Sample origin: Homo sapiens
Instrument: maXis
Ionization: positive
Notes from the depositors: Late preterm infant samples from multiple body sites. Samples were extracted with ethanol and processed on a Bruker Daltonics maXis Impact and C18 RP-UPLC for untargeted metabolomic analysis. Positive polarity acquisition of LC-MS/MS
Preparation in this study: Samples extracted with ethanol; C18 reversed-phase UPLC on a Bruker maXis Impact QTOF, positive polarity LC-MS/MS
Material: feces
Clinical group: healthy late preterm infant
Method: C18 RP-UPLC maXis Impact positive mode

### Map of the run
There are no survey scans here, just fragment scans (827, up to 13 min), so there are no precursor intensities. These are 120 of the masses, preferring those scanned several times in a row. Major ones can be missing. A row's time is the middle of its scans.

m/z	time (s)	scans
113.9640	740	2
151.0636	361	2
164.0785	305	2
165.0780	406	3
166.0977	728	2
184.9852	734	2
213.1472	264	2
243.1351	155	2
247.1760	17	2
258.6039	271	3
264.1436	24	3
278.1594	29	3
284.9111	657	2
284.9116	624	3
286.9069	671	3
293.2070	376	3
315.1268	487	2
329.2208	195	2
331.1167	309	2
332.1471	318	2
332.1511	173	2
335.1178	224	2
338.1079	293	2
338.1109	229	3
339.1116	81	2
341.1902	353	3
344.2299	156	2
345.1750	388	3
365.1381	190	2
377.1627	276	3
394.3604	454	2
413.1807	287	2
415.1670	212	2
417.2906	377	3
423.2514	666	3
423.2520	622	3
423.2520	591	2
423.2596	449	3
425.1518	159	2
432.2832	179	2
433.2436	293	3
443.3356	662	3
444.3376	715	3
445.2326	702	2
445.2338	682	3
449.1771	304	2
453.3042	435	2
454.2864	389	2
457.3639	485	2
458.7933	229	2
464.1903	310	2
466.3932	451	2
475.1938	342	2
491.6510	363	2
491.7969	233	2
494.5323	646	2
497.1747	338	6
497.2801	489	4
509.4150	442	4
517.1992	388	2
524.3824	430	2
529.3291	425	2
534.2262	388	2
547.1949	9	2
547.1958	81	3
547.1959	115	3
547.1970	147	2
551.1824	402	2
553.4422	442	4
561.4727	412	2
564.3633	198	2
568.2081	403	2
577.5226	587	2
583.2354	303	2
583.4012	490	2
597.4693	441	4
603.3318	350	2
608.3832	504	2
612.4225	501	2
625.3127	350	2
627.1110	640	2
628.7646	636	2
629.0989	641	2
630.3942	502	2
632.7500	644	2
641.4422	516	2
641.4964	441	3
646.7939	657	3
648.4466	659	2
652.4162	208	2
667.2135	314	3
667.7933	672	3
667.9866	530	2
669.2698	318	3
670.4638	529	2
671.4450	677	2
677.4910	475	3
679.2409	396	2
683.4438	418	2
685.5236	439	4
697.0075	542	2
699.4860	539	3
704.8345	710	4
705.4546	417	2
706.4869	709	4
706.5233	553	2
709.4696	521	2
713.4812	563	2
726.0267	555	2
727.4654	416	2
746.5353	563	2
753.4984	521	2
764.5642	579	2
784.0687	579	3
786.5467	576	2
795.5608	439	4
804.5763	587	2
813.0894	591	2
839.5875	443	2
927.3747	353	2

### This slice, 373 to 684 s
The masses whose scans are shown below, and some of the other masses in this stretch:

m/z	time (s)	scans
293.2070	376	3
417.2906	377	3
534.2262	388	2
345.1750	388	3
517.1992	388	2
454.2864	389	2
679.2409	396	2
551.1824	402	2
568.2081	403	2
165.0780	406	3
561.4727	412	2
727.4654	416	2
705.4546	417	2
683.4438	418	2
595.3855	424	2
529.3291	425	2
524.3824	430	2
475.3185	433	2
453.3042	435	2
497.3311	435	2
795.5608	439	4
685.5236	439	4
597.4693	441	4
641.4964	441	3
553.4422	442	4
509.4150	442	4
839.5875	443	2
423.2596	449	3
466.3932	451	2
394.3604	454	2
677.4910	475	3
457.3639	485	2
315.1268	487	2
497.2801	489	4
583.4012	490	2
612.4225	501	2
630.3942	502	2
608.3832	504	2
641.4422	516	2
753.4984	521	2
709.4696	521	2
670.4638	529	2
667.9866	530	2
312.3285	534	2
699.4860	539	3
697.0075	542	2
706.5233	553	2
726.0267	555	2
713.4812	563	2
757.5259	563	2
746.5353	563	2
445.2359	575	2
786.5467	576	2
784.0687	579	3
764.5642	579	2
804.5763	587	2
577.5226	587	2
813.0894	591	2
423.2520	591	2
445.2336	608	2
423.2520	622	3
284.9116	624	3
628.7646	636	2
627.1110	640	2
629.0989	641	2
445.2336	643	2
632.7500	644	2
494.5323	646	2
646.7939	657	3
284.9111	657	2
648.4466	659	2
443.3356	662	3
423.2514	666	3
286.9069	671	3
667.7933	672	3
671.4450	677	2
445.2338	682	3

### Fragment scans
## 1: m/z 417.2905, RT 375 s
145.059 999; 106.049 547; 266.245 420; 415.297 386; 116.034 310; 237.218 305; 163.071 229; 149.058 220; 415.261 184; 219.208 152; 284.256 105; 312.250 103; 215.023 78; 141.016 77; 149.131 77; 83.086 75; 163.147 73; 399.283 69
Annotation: Fragment formulas: 163.071 C5H11N2O4+, 149.058 C4H9N2O4+, 116.034 C4H6NO3+, 106.049 C3H8NO3+. Likely formula C21H40N2O6 ([M+H]+, ion C21H41N2O6+).

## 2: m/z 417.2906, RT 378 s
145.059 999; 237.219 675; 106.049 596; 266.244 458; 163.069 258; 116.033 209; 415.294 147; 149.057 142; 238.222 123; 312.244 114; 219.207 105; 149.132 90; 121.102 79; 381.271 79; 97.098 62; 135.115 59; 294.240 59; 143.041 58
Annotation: Assigned product ions: 219.207 C11H27N2O2+, 149.132 C11H17+, 149.057 C4H9N2O4+, 121.102 C9H13+, 116.033 C4H6NO3+, 106.049 C3H8NO3+. Likely formula C21H40N2O6 ([M+H]+, ion C21H41N2O6+).

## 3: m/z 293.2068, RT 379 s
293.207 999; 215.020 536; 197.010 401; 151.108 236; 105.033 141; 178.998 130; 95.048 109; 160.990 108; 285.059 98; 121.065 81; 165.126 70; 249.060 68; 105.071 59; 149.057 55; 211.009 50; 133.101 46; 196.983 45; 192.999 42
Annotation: Ion formula probably C16H30NaO3+. This scan alone may not settle the call.

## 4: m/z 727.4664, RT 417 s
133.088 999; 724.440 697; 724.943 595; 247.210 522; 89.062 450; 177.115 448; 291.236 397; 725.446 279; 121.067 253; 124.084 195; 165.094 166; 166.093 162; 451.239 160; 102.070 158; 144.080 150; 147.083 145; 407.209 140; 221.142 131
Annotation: Ion formula probably C37H68NaO12+. Another ion of the same compound would help confirm this.

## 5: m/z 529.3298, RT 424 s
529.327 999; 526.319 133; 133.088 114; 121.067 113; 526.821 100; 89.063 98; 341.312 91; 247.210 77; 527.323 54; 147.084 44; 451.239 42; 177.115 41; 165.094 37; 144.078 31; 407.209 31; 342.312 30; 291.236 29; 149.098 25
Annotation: Ion formula probably C26H51NaO7P+. Another ion of the same compound would help confirm this.

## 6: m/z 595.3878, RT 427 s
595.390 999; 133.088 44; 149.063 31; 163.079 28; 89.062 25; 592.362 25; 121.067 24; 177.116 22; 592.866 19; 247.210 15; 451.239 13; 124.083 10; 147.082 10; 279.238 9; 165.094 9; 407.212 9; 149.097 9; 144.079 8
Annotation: Ion formula probably C31H56NaO9+. This scan alone may not settle the call.

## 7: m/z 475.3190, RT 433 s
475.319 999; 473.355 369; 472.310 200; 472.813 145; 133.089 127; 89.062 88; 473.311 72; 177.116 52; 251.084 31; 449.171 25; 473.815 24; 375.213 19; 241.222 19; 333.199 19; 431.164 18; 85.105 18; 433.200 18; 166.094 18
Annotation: Ion formula probably C27H43N2O5+. The call may need more than this one scan.

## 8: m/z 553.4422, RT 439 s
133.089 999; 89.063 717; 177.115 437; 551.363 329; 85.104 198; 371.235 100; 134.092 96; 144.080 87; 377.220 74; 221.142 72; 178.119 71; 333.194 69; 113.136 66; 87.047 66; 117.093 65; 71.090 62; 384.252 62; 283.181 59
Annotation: Ion formula probably C28H61N2O8+. Another ion of the same compound would help confirm this.

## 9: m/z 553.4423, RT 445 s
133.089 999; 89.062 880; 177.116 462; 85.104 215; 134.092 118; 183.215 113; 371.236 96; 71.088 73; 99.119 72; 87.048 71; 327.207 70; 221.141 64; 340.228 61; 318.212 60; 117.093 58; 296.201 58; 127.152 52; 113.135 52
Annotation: Ion formula probably C28H61N2O8+. Another ion of the same compound would help confirm this.

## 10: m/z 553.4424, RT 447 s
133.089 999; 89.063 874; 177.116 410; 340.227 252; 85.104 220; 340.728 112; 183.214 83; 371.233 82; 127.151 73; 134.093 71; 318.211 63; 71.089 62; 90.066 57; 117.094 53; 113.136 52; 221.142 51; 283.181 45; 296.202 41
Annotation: Ion formula probably C28H61N2O8+. Another ion of the same compound would help confirm this. Some main peaks are unassigned, so the spectrum may be mixed.

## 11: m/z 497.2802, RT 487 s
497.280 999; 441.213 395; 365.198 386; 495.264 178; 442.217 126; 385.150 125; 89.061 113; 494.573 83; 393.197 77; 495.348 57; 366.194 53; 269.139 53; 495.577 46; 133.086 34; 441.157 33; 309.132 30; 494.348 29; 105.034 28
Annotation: Ion formula probably C24H41N4O5S+. This scan alone may not settle the call.

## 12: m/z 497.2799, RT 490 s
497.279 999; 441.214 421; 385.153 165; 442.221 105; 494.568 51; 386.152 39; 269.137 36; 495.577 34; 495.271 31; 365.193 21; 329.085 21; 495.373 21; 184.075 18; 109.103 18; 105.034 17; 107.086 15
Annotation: [M+Na]+ of C28H43O4P; best candidate, uncertain: bis(2,4-ditert-butylphenyl) hydrogen phosphate, CC(C)(C)c1ccc(OP(=O)(O)Oc2ccc(C(C)(C)C)cc2C(C)(C)C)c(C(C)(C)C)c1. Likely class: Organic phosphoric acids and derivatives. Another ion of the same compound would help confirm this.

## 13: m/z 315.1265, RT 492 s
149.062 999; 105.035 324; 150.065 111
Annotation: Assigned ions: 149.062 C9H9O2+, 105.035 C7H5O+. [M+H]+ of C18H18O5; probably Diethylene glycol dibenzoate, O=C(OCCOCCOC(=O)c1ccccc1)c1ccccc1 or a near isomer.
Candidates for C18H18O5 [M+H]+, with the chance of each:
  Diethylene glycol dibenzoate, O=C(OCCOCCOC(=O)c1ccccc1)c1ccccc1 (45%)
  not listed (55%)

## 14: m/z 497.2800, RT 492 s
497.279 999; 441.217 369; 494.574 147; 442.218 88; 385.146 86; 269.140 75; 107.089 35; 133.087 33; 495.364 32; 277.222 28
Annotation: The ion is C28H43NaO4P+. Another ion of the same compound would help confirm this.

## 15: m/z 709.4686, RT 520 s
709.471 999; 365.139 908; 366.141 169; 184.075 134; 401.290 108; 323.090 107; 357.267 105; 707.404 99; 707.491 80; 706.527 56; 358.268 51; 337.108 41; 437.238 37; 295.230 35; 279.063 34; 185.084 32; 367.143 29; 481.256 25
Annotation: Ion formula probably C37H71KN2O6P+. Another ion of the same compound would help confirm this.

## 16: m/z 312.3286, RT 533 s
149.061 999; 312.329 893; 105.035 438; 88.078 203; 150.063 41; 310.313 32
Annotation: The ion is C20H42NO+. This scan alone may not settle the call. Some main peaks are unassigned, so the spectrum may be mixed.

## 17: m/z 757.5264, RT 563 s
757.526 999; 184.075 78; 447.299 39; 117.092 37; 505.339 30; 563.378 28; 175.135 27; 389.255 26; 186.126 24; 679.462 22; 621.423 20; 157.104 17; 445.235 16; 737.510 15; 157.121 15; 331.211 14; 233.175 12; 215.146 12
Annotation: Ion formula probably C42H75N2NaO6P+. Another ion of the same compound would help confirm this.

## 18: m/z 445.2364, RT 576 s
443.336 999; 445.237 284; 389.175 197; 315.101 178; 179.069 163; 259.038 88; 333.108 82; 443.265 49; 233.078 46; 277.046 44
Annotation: Ion formula probably C20H39NaO7P+. This scan alone may not settle the call. Some main peaks are unassigned, so the spectrum may be mixed.

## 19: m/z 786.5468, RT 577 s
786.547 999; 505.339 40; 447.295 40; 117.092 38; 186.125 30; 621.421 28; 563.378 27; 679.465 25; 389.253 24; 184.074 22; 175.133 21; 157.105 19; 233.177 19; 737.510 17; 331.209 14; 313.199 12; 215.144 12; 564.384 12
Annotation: Ion formula probably C44H78NNaO7P+. Another ion of the same compound would help confirm this.

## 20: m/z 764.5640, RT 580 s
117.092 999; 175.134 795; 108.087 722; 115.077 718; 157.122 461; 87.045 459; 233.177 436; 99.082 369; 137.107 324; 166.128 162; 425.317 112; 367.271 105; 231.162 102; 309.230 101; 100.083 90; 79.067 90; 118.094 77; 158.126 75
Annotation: Ion formula probably C44H79NO7P+. This scan alone may not settle the call.

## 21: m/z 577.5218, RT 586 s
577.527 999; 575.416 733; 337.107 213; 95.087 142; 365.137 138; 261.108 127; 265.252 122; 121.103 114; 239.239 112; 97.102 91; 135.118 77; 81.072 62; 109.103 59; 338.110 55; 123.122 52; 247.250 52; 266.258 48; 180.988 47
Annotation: Ion formula probably C37H69O4+. This scan alone may not settle the call.

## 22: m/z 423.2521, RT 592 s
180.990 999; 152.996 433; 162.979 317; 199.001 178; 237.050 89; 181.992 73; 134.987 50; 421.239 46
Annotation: Likely formula C20H39O7P ([M+H]+, ion C20H40O7P+). This scan alone may not settle the call.
Candidates for C20H39O7P [M+H]+, with the chance of each:
  dibutyl 2-dibutoxyphosphorylbutanedioate, CCCCOC(=O)CC(C(=O)OCCCC)P(=O)(OCCCC)OCCCC (26%)
  (1,4-dioctoxy-1,4-dioxobutan-2-yl)phosphonic acid, CCCCCCCCOC(=O)CC(C(=O)OCCCCCCCC)P(=O)(O)O (10%)
  not listed (64%)

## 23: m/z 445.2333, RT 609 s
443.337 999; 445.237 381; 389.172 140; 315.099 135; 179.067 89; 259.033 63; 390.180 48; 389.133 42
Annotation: Peaks explained: 389.172 C16H31NaO7P+, 315.099 C12H21NaO6P+, 259.033 C8H13NaO6P+, 179.067 C8H12NaO3+. Ion formula probably C20H39NaO7P+. Some main peaks are unassigned, so the spectrum may be mixed.

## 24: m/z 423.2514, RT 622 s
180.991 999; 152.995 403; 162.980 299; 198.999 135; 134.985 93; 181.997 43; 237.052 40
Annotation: Likely formula C20H39O7P ([M+H]+, ion C20H40O7P+). This scan alone may not settle the call.
Candidates for C20H39O7P [M+H]+, with the chance of each:
  dibutyl 2-dibutoxyphosphorylbutanedioate, CCCCOC(=O)CC(C(=O)OCCCC)P(=O)(OCCCC)OCCCC (30%)
  (1,4-dioctoxy-1,4-dioxobutan-2-yl)phosphonic acid, CCCCCCCCOC(=O)CC(C(=O)OCCCCCCCC)P(=O)(O)O (11%)
  not listed (59%)

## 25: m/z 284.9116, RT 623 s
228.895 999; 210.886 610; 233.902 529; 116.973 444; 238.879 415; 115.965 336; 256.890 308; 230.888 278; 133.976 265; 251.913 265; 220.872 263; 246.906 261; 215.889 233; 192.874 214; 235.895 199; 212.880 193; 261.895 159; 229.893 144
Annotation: Likely inorganic or metal-containing ion.

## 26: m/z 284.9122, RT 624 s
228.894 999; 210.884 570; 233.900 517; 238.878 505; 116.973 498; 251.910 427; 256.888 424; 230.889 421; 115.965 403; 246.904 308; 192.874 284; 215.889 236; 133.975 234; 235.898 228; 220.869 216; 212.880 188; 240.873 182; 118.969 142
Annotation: Likely inorganic or metal-containing ion.

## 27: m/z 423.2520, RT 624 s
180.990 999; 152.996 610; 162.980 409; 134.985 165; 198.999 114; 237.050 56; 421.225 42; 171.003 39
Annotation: Likely formula C20H39O7P ([M+H]+, ion C20H40O7P+). This scan alone may not settle the call.
Candidates for C20H39O7P [M+H]+, with the chance of each:
  dibutyl 2-dibutoxyphosphorylbutanedioate, CCCCOC(=O)CC(C(=O)OCCCC)P(=O)(OCCCC)OCCCC (26%)
  (1,4-dioctoxy-1,4-dioxobutan-2-yl)phosphonic acid, CCCCCCCCOC(=O)CC(C(=O)OCCCCCCCC)P(=O)(O)O (10%)
  not listed (64%)

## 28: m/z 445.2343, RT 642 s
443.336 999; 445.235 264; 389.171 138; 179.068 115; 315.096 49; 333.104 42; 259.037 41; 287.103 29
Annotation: Fragment formulas: 389.171 C16H31NaO7P+, 315.096 C12H21NaO6P+, 259.037 C8H13NaO6P+, 179.068 C8H12NaO3+. Ion formula probably C20H39NaO7P+. Some main peaks are unassigned, so the spectrum may be mixed.

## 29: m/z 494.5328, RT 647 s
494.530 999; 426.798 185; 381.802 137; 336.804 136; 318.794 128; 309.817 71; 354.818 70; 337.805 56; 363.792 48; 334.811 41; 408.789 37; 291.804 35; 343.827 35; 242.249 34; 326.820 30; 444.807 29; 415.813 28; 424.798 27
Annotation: Likely inorganic or metal-containing ion.

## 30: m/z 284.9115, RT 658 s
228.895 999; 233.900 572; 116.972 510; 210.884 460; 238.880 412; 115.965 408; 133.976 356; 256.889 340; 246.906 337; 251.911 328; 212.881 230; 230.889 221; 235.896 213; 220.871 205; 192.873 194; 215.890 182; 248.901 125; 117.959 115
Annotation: Likely inorganic or metal-containing ion.

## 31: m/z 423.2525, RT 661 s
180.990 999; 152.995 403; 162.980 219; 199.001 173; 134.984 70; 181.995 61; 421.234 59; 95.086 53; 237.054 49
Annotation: [M+H]+ of C20H39O7P; best candidate, uncertain: dibutyl 2-dibutoxyphosphorylbutanedioate, CCCCOC(=O)CC(C(=O)OCCCC)P(=O)(OCCCC)OCCCC. This scan alone may not settle the call.
Candidates for C20H39O7P [M+H]+, with the chance of each:
  dibutyl 2-dibutoxyphosphorylbutanedioate, CCCCOC(=O)CC(C(=O)OCCCC)P(=O)(OCCCC)OCCCC (55%)
  not listed (45%)

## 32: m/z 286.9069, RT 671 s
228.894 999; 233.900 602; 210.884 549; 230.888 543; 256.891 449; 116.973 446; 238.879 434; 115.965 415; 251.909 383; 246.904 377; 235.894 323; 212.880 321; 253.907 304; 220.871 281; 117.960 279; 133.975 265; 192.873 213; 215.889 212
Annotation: Likely inorganic or metal-containing ion.

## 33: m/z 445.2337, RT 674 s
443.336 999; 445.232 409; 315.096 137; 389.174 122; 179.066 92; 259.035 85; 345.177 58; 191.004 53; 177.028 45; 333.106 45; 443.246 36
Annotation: Assigned product ions: 389.174 C16H31NaO7P+, 315.096 C12H21NaO6P+. Ion formula probably C20H39NaO7P+. Some main peaks are unassigned, so the spectrum may be mixed.

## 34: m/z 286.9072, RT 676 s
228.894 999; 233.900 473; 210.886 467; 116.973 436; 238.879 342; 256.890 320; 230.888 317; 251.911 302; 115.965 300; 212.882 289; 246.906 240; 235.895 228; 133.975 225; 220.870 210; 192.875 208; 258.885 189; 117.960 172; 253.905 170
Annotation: Likely inorganic or metal-containing ion.

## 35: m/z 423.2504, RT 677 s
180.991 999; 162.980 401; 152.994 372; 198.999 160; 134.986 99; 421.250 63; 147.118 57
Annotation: [M+H]+ of C20H39O7P; best candidate, uncertain: dibutyl 2-dibutoxyphosphorylbutanedioate, CCCCOC(=O)CC(C(=O)OCCCC)P(=O)(OCCCC)OCCCC. This scan alone may not settle the call.
Candidates for C20H39O7P [M+H]+, with the chance of each:
  dibutyl 2-dibutoxyphosphorylbutanedioate, CCCCOC(=O)CC(C(=O)OCCCC)P(=O)(OCCCC)OCCCC (56%)
  not listed (44%)

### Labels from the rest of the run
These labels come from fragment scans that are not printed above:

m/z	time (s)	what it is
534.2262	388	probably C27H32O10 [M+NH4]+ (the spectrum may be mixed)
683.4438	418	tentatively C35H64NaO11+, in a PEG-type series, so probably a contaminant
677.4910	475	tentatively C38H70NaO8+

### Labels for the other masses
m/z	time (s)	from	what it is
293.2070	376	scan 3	tentatively C16H30NaO3+
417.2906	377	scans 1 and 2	probably C21H40N2O6 [M+H]+
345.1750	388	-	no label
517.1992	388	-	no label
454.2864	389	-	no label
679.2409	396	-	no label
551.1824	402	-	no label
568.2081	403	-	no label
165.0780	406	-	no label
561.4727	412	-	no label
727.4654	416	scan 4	tentatively C37H68NaO12+, in a PEG-type series, so probably a contaminant
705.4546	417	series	likely a PEG-type polymer or detergent, in a series 44.026 Da apart in neutral mass
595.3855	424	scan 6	tentatively C31H56NaO9+
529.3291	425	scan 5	tentatively C26H51NaO7P+
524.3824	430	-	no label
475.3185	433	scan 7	tentatively C27H43N2O5+
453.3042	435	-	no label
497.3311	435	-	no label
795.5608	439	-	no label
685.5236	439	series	likely a PEG-type polymer or detergent, in a series 44.026 Da apart in neutral mass
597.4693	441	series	likely a PEG-type polymer or detergent, in a series 44.026 Da apart in neutral mass
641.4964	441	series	likely a PEG-type polymer or detergent, in a series 44.026 Da apart in neutral mass
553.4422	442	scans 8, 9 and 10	tentatively C28H61N2O8+
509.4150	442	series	likely a PEG-type polymer or detergent, in a series 44.026 Da apart in neutral mass
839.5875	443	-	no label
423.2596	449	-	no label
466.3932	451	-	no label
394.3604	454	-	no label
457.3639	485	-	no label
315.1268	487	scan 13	likely Diethylene glycol dibenzoate or an isomer, C18H18O5 [M+H]+, usually a lab contaminant
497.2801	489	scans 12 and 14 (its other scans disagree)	tentatively bis(2,4-ditert-butylphenyl) hydrogen phosphate, C28H43O4P [M+Na]+, usually a lab contaminant
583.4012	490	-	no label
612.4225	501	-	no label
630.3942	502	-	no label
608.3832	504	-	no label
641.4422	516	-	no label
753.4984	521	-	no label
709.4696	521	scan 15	tentatively C37H71KN2O6P+
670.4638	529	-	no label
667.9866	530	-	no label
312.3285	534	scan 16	probably C20H42NO+ (the spectrum may be mixed)
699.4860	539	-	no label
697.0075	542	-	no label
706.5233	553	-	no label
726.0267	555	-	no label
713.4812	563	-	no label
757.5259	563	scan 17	tentatively C42H75N2NaO6P+
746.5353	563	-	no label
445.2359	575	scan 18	tentatively C20H39NaO7P+ (the spectrum may be mixed)
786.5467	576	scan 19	tentatively C44H78NNaO7P+
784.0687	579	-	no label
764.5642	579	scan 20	tentatively C44H79NO7P+
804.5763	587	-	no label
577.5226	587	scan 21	tentatively C37H69O4+
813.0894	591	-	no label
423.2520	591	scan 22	probably C20H39O7P [M+H]+
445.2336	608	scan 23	tentatively C20H39NaO7P+ (the spectrum may be mixed)
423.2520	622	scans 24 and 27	probably C20H39O7P [M+H]+
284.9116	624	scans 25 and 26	probably an inorganic or metal-containing ion
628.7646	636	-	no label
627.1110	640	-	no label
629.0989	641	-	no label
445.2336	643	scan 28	tentatively C20H39NaO7P+ (the spectrum may be mixed)
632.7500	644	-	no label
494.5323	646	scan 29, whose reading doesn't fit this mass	no label
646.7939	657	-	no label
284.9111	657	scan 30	probably an inorganic or metal-containing ion
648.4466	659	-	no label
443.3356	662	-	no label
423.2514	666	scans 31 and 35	tentatively dibutyl 2-dibutoxyphosphorylbutanedioate, C20H39O7P [M+H]+, usually a lab contaminant
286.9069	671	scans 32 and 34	probably an inorganic or metal-containing ion
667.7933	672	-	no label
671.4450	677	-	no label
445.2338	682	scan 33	tentatively C20H39NaO7P+ (the spectrum may be mixed)